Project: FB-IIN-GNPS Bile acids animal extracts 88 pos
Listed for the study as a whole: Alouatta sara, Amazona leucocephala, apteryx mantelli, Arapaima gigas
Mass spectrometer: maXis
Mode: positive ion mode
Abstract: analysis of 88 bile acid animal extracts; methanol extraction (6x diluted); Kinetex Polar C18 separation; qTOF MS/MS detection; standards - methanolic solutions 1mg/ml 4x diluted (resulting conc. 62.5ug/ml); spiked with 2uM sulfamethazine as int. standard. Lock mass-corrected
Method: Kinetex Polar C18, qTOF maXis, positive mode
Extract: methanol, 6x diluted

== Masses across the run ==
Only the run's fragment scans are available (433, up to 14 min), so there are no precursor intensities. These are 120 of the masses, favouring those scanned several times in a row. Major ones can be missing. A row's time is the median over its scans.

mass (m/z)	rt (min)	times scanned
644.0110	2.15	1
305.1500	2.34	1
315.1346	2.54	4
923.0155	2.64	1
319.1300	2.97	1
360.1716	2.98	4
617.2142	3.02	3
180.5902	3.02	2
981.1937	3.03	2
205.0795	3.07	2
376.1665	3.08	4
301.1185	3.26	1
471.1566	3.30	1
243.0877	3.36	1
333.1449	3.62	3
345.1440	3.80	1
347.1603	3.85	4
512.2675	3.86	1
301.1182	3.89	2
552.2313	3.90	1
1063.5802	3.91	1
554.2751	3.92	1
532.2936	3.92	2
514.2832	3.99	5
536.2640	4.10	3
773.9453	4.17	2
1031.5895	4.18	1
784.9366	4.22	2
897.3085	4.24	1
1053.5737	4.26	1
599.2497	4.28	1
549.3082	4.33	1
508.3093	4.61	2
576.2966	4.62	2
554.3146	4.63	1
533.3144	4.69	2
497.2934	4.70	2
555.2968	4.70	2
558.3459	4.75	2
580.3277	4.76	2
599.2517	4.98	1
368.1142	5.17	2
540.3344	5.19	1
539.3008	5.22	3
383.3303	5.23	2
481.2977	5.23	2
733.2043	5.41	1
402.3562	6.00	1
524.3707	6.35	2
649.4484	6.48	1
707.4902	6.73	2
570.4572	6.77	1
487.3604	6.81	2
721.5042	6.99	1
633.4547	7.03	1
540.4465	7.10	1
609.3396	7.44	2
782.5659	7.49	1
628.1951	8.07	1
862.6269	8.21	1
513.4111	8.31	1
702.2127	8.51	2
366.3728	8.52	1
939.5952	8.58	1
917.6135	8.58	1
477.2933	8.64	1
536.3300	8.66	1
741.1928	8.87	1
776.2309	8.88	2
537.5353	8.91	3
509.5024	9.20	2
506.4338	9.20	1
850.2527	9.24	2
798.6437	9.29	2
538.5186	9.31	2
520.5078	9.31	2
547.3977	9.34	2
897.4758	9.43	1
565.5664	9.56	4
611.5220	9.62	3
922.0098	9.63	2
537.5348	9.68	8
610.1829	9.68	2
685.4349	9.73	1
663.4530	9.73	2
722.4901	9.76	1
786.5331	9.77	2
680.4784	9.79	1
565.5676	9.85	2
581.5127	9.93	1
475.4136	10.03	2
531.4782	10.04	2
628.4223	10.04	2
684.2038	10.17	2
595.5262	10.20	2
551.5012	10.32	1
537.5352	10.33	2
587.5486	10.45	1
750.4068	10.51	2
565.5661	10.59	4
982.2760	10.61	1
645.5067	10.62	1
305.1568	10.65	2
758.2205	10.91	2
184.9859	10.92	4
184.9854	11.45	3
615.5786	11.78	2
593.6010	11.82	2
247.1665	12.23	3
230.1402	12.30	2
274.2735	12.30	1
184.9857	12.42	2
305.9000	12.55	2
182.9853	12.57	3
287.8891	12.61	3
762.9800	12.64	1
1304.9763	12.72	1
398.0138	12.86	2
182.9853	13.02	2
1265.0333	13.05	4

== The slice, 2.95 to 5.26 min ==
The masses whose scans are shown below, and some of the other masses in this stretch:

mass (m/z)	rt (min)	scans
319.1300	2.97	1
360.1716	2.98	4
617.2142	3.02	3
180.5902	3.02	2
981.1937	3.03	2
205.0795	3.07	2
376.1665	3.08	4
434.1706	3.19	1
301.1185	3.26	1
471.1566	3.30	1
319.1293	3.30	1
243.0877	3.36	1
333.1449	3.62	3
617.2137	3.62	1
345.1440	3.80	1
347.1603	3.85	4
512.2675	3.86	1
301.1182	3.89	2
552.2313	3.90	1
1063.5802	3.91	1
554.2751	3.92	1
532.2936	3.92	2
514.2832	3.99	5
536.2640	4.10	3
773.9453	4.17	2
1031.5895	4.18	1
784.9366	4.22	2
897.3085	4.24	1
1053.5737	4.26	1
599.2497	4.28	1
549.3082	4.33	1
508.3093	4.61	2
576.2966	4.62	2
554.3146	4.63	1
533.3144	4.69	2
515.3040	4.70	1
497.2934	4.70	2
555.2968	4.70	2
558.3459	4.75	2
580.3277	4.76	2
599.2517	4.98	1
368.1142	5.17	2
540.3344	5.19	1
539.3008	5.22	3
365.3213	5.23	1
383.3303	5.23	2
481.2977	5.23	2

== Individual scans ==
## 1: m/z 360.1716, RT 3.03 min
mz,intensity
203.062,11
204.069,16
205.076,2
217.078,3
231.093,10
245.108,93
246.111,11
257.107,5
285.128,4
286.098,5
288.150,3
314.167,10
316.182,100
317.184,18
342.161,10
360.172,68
Neutral formula C19H22FN3O3 ([M+H]+); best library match Enrofloxacin, SMILES CCN1CCN(c2cc3c(cc2F)c(=O)c(C(=O)O)cn3C2CC2)CC1. Compound class: Organoheterocyclic compounds / Quinolines and derivatives.
Annotated peaks:
- 360.172 = C19H23FN3O3+ (precursor)
- 342.161 = C19H21FN3O2+ (H2O lost)
- 316.182 = C18H23FN3O+ (CO2 lost)
- 314.167 = C18H21FN3O+ (CH2O2 lost)
- 288.150 = C19H18N3+
- 286.098 = C15H13FN3O2+ (C4H10O lost)
- 285.128 = C18H18FO2+ (CH5N3O lost)
- 257.107 = C18H13N2+
- 217.078 = C12H10FN2O+
- 204.069 = C11H9FN2O+•
- 203.062 = C11H8FN2O+

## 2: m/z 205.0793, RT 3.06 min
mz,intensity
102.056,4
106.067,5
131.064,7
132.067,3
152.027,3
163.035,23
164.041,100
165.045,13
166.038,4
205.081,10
C11H13N2S+; most likely C11H12N2S as [M+H]+. No structure assigned. This scan alone may not settle the call. (p = 0.86).
Annotated peaks:
- 205.081 = C11H13N2S+ (precursor)
- 164.041 = C8H8N2S+•

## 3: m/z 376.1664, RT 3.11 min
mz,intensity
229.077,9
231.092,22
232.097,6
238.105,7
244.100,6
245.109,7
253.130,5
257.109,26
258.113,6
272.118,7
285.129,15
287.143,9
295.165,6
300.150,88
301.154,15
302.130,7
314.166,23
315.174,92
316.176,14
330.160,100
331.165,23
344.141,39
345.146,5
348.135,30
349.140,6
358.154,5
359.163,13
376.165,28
C19H23FN3O4+; most likely C19H22FN3O4 as [M+H]+. No structure assigned. (p = 0.98). Likely class: Quinolines and derivatives.
Candidates for C19H22FN3O4 [M+H]+, with the chance of each:
- 0.38 CC[N+]1([O-])CCN(c2cc3c(cc2F)c(=O)c(C(=O)O)cn3C2CC2)CC1
- 0.04 CC1CCc2c(N3CC[N+](C)([O-])CC3)c(F)cc3c(=O)c(C(=O)O)cn1c23 (in silico)
- 0.58 not listed
Annotated peaks:
- 376.165 = C19H23FN3O4+ (precursor)
- 359.163 = C19H22FN3O3+•
- 348.135 = C17H19FN3O4+ (C2H4 lost)
- 344.141 = C18H19FN3O3+ (CH4O lost)
- 315.174 = C18H22FN3O+•
- 314.166 = C18H21FN3O+ (CH2O3 lost)
- 300.150 = C17H19FN3O+ (C2H4O3 lost)
- 285.129 = C18H18FO2+ (CH5N3O2 lost)
- 272.118 = C18H14N3+
- 257.109 = C15H14FN2O+
- 245.109 = C14H14FN2O+

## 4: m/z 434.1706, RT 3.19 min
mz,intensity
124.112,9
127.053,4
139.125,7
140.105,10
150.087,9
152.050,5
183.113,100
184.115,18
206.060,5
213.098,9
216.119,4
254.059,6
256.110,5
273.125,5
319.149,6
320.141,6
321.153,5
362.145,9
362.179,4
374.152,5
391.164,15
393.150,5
Ion formula probably C24H24N3O5+. (p = 0.71).
Candidates for C24H23N3O5 [M+H]+, with the chance of each:
- 0.10 CC(C(=O)Nc1cccc2c1C(=O)c1ccccc1C2=O)N1CCC2(CC1)COC(=O)N2
- 0.90 not listed
Annotated peaks:
- 273.125 = C15H17N2O3+
- 206.060 = C14H8NO+
- 183.113 = C9H15N2O2+
- 152.050 = C11H6N+
- 150.087 = C4H12N3O3+
- 124.112 = C8H14N+

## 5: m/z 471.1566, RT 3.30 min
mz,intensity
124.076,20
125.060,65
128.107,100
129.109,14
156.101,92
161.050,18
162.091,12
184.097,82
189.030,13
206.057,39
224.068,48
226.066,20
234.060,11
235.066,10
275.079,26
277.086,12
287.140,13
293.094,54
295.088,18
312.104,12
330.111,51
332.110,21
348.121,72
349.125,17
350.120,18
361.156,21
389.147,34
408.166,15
Low-mass fragments fit 125.060 C7H9O2+, 124.076 C7H10NO+.

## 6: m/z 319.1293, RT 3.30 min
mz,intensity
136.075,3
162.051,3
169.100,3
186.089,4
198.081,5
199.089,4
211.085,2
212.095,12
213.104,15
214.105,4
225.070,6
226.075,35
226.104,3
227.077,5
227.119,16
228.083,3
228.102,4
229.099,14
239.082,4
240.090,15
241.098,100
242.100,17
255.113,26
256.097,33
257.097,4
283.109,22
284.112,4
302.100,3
C16H19N2O5+; most likely C16H18N2O5 as [M+H]+. No structure assigned. (p = 0.93).
Candidates for C16H18N2O5 [M+H]+, with the chance of each:
- 0.09 C=CC1=C(C)C(O)(C=C2NC(=O)C(CCC(=O)O)=C2C)NC1=O
- 0.08 C=CC1=C(C)C(=O)NC1(O)C=C1NC(=O)C(CCC(=O)O)=C1C
- 0.05 C=CC1=C(C)C(=O)NC1=CC1(O)NC(=O)C(CCC(=O)O)=C1C
- 0.78 not listed
Annotated peaks:
- 283.109 = C16H15N2O3+ (2 H2O lost)
- 256.097 = C15H14NO3+ (CH5NO2 lost)
- 255.113 = C15H15N2O2+ (CH2O2 + H2O lost)
- 241.098 = C14H13N2O2+ (C2H6O3 lost)
- 240.090 = C14H12N2O2+•
- 228.102 = C14H14NO2+ (C2H5NO3 lost)
- 226.075 = C13H10N2O2+•
- 212.095 = C13H12N2O+•

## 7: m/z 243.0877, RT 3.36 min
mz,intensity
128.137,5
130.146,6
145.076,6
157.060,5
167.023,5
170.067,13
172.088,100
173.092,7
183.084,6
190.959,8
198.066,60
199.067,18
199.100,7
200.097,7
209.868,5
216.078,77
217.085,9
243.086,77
Putatively lumichrome (C12H10N4O2, [M+H]+): Cc1cc2nc3[nH]c(=O)[nH]c(=O)c3nc2cc1C. Compound class: Organoheterocyclic compounds > Pteridines and derivatives.
Annotated peaks:
- 243.086 = C12H11N4O2+ (precursor)
- 198.066 = C11H8N3O+ (CH3NO lost)
- 172.088 = C10H10N3+ (C2HNO2 lost)
- 145.076 = C9H9N2+ (C3H2N2O2 lost)

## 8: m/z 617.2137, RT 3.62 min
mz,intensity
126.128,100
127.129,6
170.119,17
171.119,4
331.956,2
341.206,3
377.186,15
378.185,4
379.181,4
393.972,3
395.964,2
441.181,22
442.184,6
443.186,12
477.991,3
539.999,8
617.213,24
Neutral losses: C6H8O6 to 441.181. Low-mass fragments fit 126.128 C8H16N+.

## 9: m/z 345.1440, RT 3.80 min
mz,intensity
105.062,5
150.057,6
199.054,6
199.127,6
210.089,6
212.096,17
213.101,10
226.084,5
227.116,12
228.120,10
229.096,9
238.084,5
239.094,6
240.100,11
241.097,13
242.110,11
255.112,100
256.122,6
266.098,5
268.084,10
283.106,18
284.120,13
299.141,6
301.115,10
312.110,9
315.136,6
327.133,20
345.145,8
C18H21N2O5+; most likely C18H20N2O5 as [M+H]+. No structure assigned. (p = 0.77).
Annotated peaks:
- 345.145 = C18H21N2O5+ (precursor)
- 268.084 = C15H12N2O3+•
- 255.112 = C15H15N2O2+ (C3H6O3 lost)
- 241.097 = C14H13N2O2+
- 240.100 = C12H16O5+•
- 227.116 = C11H17NO4+•
- 213.101 = C10H15NO4+•

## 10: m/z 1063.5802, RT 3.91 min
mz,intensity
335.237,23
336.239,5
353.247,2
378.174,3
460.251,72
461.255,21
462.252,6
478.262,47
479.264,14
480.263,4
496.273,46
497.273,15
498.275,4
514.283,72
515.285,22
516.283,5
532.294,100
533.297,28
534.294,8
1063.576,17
Ion formula C52H91N2O16S2+; adduct and structure open. (p = 0.94). Likely class: Steroids and steroid derivatives.
Annotated peaks:
- 1063.576 = C52H91N2O16S2+ (precursor)
- 514.283 = C26H44NO7S+
- 496.273 = C26H42NO6S+
- 478.262 = C26H40NO5S+
- 462.252 = C22H40NO7S+
- 460.251 = C26H38NO4S+

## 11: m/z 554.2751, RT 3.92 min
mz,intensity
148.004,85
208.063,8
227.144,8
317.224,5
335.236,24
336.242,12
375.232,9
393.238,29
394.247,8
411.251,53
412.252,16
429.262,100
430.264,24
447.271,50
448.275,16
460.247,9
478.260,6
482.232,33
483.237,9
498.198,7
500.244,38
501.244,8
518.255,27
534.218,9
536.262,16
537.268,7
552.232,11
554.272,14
Level 3: related to the [M+Na]+ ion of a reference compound, CC(CCC(=O)NCCS(=O)(=O)O)C1C(O)CC2C3C(O)CC4CC(O)CCC4(C)C3CCC21C, with +O (+15.9949 Da). 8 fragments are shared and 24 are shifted. Likely C26H45NO8S, observed as [M+Na]+. Likely change: an extra oxygen (hydroxylated or oxidized form). The link is tentative.
Annotated peaks:
- 554.272 = C26H45NNaO8S+ (precursor)
- 478.260 = C24H41NNaO5S+ (C2H4O3 lost)
- 447.271 = C24H40NaO6+
- 429.262 = C24H38NaO5+
- 412.252 = C22H38NO4S+
- 375.232 = C21H36NaO2S+
- 227.144 = C11H24NaOS+
- 208.063 = C7H14NO4S+
- 148.004 = C2H7NNaO3S+

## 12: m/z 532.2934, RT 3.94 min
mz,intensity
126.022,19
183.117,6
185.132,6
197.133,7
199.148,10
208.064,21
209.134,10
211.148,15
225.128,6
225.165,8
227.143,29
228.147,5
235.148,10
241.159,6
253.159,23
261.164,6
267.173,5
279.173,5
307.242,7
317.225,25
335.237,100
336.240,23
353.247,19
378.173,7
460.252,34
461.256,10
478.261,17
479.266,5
Appears at about the same time as scan 11, and together they fit one molecule, C26H45NO8S, as [M+Na]+ there and [M+H]+ here. So this ion is probably C26H46NO8S+.
Candidates for C26H45NO8S [M+H]+, with the chance of each:
- 0.04 CC(CCC(=O)NCCS(=O)(=O)O)C1CCC2(O)C3C(O)CC4CC(O)CC(O)C4(C)C3CCC12C
- 0.03 CC(CCC(=O)NCCS(=O)(=O)O)C1CCC2C3C(O)C(O)C4CC(O)CCC4(C)C3CC(O)C12C (in silico)
- 0.03 CC(CCC(=O)NCCS(=O)(=O)O)C1CCC2C3C(O)CC4CC(O)CC(O)C4(C)C3CC(O)C12C (in silico)
- 0.90 not listed
Annotated peaks:
- 478.261 = C26H40NO5S+ (3 H2O lost)
- 460.252 = C26H38NO4S+
- 353.247 = C24H33O2+
- 335.237 = C24H31O+
- 307.242 = C23H31+
- 261.164 = C20H21+
- 253.159 = C18H21O+
- 241.159 = C17H21O+
- 235.148 = C18H19+
- 227.143 = C16H19O+
- 225.165 = C17H21+
- 225.128 = C16H17O+
- 211.148 = C16H19+
- 208.064 = C7H14NO4S+
- 199.148 = C15H19+
- 197.133 = C15H17+
- 185.132 = C14H17+
- 183.117 = C14H15+
- 126.022 = C2H8NO3S+

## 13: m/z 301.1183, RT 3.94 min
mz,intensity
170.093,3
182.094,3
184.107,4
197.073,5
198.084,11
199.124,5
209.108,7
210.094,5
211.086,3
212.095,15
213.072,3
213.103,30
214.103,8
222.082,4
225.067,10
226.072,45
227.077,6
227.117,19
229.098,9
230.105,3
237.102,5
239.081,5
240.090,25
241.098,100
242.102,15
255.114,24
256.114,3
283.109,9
C16H17N2O4+; most likely C16H16N2O4 as [M+H]+. No structure assigned. (p = 0.77).
Annotated peaks:
- 255.114 = C15H15N2O2+ (CH2O2 lost)
- 241.098 = C14H13N2O2+ (C2H4O2 lost)
- 240.090 = C14H12N2O2+•
- 239.081 = C14H11N2O2+ (C2H6O2 lost)
- 237.102 = C15H13N2O+ (CH2O2 + H2O lost)
- 229.098 = C13H13N2O2+ (C3H4O2 lost)
- 227.117 = C14H15N2O+ (C2H2O3 lost)
- 225.067 = C13H9N2O2+ (C3H8O2 lost)
- 213.103 = C13H13N2O+ (C3H4O3 lost)
- 212.095 = C13H12N2O+•
- 209.108 = C14H13N2+ (C2H4O4 lost)
- 199.124 = C13H15N2+

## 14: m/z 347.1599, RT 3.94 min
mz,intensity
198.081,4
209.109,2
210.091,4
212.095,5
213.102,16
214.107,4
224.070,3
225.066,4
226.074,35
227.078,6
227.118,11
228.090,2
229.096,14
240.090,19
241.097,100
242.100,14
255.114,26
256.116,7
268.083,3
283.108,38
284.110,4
C18H23N2O5+; most likely C18H22N2O5 as [M+H]+. No structure assigned. (p = 0.95).
Annotated peaks:
- 283.108 = C16H15N2O3+
- 255.114 = C15H15N2O2+ (C3H8O3 lost)
- 241.097 = C14H13N2O2+
- 240.090 = C14H12N2O2+•
- 227.118 = C14H15N2O+
- 226.074 = C13H10N2O2+•
- 213.102 = C13H13N2O+

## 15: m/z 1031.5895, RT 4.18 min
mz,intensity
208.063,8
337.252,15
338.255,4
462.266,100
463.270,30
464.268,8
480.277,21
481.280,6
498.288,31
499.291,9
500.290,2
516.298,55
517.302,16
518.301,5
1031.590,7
Ion formula C52H91N2O14S2+; adduct and structure open. (p = 1.00). Likely class: Steroids and steroid derivatives.
Annotated peaks:
- 1031.590 = C52H91N2O14S2+ (precursor)
- 462.266 = C26H40NO4S+
- 337.252 = C16H37N2O3S+

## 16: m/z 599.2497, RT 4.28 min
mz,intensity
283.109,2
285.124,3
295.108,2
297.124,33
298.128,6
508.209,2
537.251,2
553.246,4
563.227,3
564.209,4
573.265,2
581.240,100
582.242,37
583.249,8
C33H35N4O7+; most likely C33H34N4O7 as [M+H]+. No structure assigned. (p = 0.87). Likely class: Tetrapyrroles and derivatives.
Annotated peaks:
- 581.240 = C33H33N4O6+ (H2O lost)
- 553.246 = C32H33N4O5+ (CH2O2 lost)
- 297.124 = C17H17N2O3+

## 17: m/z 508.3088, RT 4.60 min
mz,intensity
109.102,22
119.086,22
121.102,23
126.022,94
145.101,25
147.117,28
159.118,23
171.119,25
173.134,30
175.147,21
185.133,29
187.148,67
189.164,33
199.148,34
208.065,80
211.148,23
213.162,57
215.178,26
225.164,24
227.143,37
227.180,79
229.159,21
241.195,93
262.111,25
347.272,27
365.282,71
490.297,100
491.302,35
Ion formula C28H46NO5S+; adduct and structure open. (p = 0.99).
Candidates for C28H49NO7S [M+H-2H2O]+, with the chance of each:
- 0.06 CCC1C(O)C2C3CCC(C(C)CCC(=O)NCCS(=O)(=O)O)C3(C)CC(O)C2C2(C)CCC(O)CC12
- 0.04 CCC1C(O)C2C(CC(O)C3(C)C(C(C)CCC(=O)NCCS(=O)(=O)O)CCC23)C2(C)CCC(O)CC12 (in silico)
- 0.90 not listed
Annotated peaks:
- 262.111 = C11H20NO4S+
- 241.195 = C18H25+
- 229.159 = C16H21O+
- 227.180 = C17H23+
- 227.143 = C16H19O+
- 225.164 = C17H21+
- 211.148 = C16H19+
- 208.065 = C7H14NO4S+
- 199.148 = C15H19+
- 189.164 = C14H21+
- 187.148 = C14H19+
- 185.133 = C14H17+
- 147.117 = C11H15+
- 145.101 = C11H13+
- 126.022 = C2H8NO3S+
- 121.102 = C9H13+
- 119.086 = C9H11+

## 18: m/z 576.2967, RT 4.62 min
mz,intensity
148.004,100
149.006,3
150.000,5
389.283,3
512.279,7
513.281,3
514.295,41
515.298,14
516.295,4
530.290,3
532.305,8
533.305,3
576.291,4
C29H47NNaO7S+; most likely C29H47NO7S as [M+Na]+. No structure assigned. (p = 0.93).
Annotated peaks:
- 576.291 = C29H47NNaO7S+ (precursor)
- 514.295 = C28H45NNaO4S+ (CH2O3 lost)
- 150.000 = C7H4NOS+

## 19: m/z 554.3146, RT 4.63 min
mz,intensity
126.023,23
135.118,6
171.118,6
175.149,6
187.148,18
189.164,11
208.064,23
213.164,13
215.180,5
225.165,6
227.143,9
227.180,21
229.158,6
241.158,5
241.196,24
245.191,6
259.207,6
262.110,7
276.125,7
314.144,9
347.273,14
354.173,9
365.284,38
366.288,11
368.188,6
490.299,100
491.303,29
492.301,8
Comes out with scan 18, and together they fit one molecule, C29H47NO7S, as [M+Na]+ there and [M+H]+ here. That would make the ion C29H48NO7S+.
Candidates for C29H47NO7S [M+H]+, with the chance of each:
- 0.12 CC(CCCC(C)C1CCC2C3C(O)CC4=CC(=O)CCC4(C)C3CC(O)C12C)C(=O)NCCS(=O)(=O)O (in silico)
- 0.88 not listed
Annotated peaks:
- 490.299 = C28H44NO4S+ (CH2O2 + H2O lost)
- 368.188 = C19H30NO4S+
- 365.284 = C26H37O+
- 354.173 = C18H28NO4S+
- 347.273 = C26H35+
- 241.196 = C18H25+
- 241.158 = C17H21O+
- 227.180 = C17H23+
- 227.143 = C16H19O+
- 215.180 = C16H23+
- 213.164 = C16H21+
- 208.064 = C7H14NO4S+
- 189.164 = C14H21+
- 187.148 = C14H19+
- 175.149 = C13H19+
- 171.118 = C13H15+
- 135.118 = C10H15+
- 126.023 = C2H8NO3S+

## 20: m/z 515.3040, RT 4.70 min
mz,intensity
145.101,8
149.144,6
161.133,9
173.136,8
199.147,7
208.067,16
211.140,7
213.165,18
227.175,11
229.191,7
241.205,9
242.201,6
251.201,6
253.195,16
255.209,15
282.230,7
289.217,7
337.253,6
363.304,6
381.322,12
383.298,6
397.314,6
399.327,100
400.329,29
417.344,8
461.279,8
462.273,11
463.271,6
C27H47O7S+; most likely C27H46O7S as [M+H]+. No structure assigned.

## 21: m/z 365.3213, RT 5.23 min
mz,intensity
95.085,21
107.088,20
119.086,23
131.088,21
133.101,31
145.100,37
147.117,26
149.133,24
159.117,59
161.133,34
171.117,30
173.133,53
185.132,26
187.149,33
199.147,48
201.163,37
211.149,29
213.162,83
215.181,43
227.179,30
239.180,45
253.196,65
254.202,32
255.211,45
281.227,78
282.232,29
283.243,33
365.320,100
Ion formula probably C27H41+. Possibly formed in the source. (p = 0.79).
Annotated peaks:
- 365.320 = C27H41+ (precursor)
- 283.243 = C21H31+ (C6H10 lost)
- 281.227 = C21H29+ (C6H12 lost)
- 255.211 = C19H27+
- 253.196 = C19H25+
- 239.180 = C18H23+
- 227.179 = C17H23+
- 211.149 = C16H19+
- 199.147 = C15H19+
- 187.149 = C14H19+
- 185.132 = C14H17+
- 173.133 = C13H17+
- 171.117 = C13H15+
- 161.133 = C12H17+
- 159.117 = C12H15+
- 149.133 = C11H17+
- 147.117 = C11H15+
- 133.101 = C10H13+
- 119.086 = C9H11+
- 95.085 = C7H11+

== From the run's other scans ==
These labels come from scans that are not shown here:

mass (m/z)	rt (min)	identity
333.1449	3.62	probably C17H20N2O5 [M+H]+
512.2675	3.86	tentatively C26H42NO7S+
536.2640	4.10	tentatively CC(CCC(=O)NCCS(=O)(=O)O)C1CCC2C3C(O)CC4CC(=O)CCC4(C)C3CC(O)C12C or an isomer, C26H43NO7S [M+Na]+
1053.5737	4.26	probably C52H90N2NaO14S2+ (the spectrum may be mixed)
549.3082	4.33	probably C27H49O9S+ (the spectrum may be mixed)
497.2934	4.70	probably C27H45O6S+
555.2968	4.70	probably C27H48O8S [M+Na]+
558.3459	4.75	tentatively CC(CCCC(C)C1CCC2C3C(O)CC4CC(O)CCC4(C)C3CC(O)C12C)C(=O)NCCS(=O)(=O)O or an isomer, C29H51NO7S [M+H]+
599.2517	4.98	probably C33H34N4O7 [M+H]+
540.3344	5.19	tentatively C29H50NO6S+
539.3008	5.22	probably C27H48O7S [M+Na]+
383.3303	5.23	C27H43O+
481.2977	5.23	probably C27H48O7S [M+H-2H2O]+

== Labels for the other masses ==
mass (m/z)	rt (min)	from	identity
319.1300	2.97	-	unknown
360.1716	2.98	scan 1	putatively Enrofloxacin, C19H22FN3O3 [M+H]+
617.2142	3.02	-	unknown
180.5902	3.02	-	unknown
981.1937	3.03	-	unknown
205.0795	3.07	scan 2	probably C11H12N2S [M+H]+
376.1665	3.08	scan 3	probably C19H22FN3O4 [M+H]+
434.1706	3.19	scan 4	tentatively C24H24N3O5+
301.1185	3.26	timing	probably [M+H-H2O]+ of the molecule that gives 319.1293 (C16H18N2O5)
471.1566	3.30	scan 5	unknown
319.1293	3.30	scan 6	probably C16H18N2O5 [M+H]+
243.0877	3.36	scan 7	putatively lumichrome, C12H10N4O2 [M+H]+
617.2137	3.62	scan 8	unknown
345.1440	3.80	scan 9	probably C18H20N2O5 [M+H]+
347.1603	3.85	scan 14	probably C18H22N2O5 [M+H]+
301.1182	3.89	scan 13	probably C16H16N2O4 [M+H]+
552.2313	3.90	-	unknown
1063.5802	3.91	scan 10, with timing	probably [2M+H]+ of the molecule that gives 532.2936 (C26H45NO8S)
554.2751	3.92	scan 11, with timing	probably [M+Na]+ of the molecule that gives 532.2936 (C26H45NO8S)
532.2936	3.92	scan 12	probably C26H45NO8S [M+H]+
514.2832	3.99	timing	probably [M+H-H2O]+ of the molecule that gives 532.2936 (C26H45NO8S)
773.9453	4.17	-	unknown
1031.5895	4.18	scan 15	C52H91N2O14S2+
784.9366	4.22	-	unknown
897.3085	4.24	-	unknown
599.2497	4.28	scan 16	probably C33H34N4O7 [M+H]+
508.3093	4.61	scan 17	C28H46NO5S+
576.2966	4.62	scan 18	probably C29H47NO7S [M+Na]+
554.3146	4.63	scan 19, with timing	probably [M+H]+ of the molecule that gives 576.2966 (C29H47NO7S)
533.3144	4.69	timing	probably [M+H]+ of the molecule that gives 555.2968 (C27H48O8S)
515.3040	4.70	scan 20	probably C27H46O7S [M+H]+
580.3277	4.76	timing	probably [M+Na]+ of the molecule that gives 558.3459 (C29H51NO7S)
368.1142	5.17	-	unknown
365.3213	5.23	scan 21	tentatively C27H41+

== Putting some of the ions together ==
- At 3.30 min, 2 masses probably come from one molecule, C16H18N2O5: 319.1293 [M+H]+ and 301.1185 [M+H-H2O]+.
- At 3.92 min, 4 masses probably come from one molecule, C26H45NO8S: 532.2936 [M+H]+, 554.2751 [M+Na]+, 514.2832 [M+H-H2O]+ and 1063.5802 [2M+H]+.
- At 4.62 min, 2 masses probably come from one molecule, C29H47NO7S: 576.2966 [M+Na]+ and 554.3146 [M+H]+.
- At 4.70 min, 2 masses probably come from one molecule, C27H48O8S: 555.2968 [M+Na]+ and 533.3144 [M+H]+.
- At 4.75 min, 2 masses probably come from one molecule, tentatively CC(CCCC(C)C1CCC2C3C(O)CC4CC(O)CCC4(C)C3CC(O)C12C)C(=O)NCCS(=O)(=O)O or an isomer (C29H51NO7S): 558.3459 [M+H]+ and 580.3277 [M+Na]+.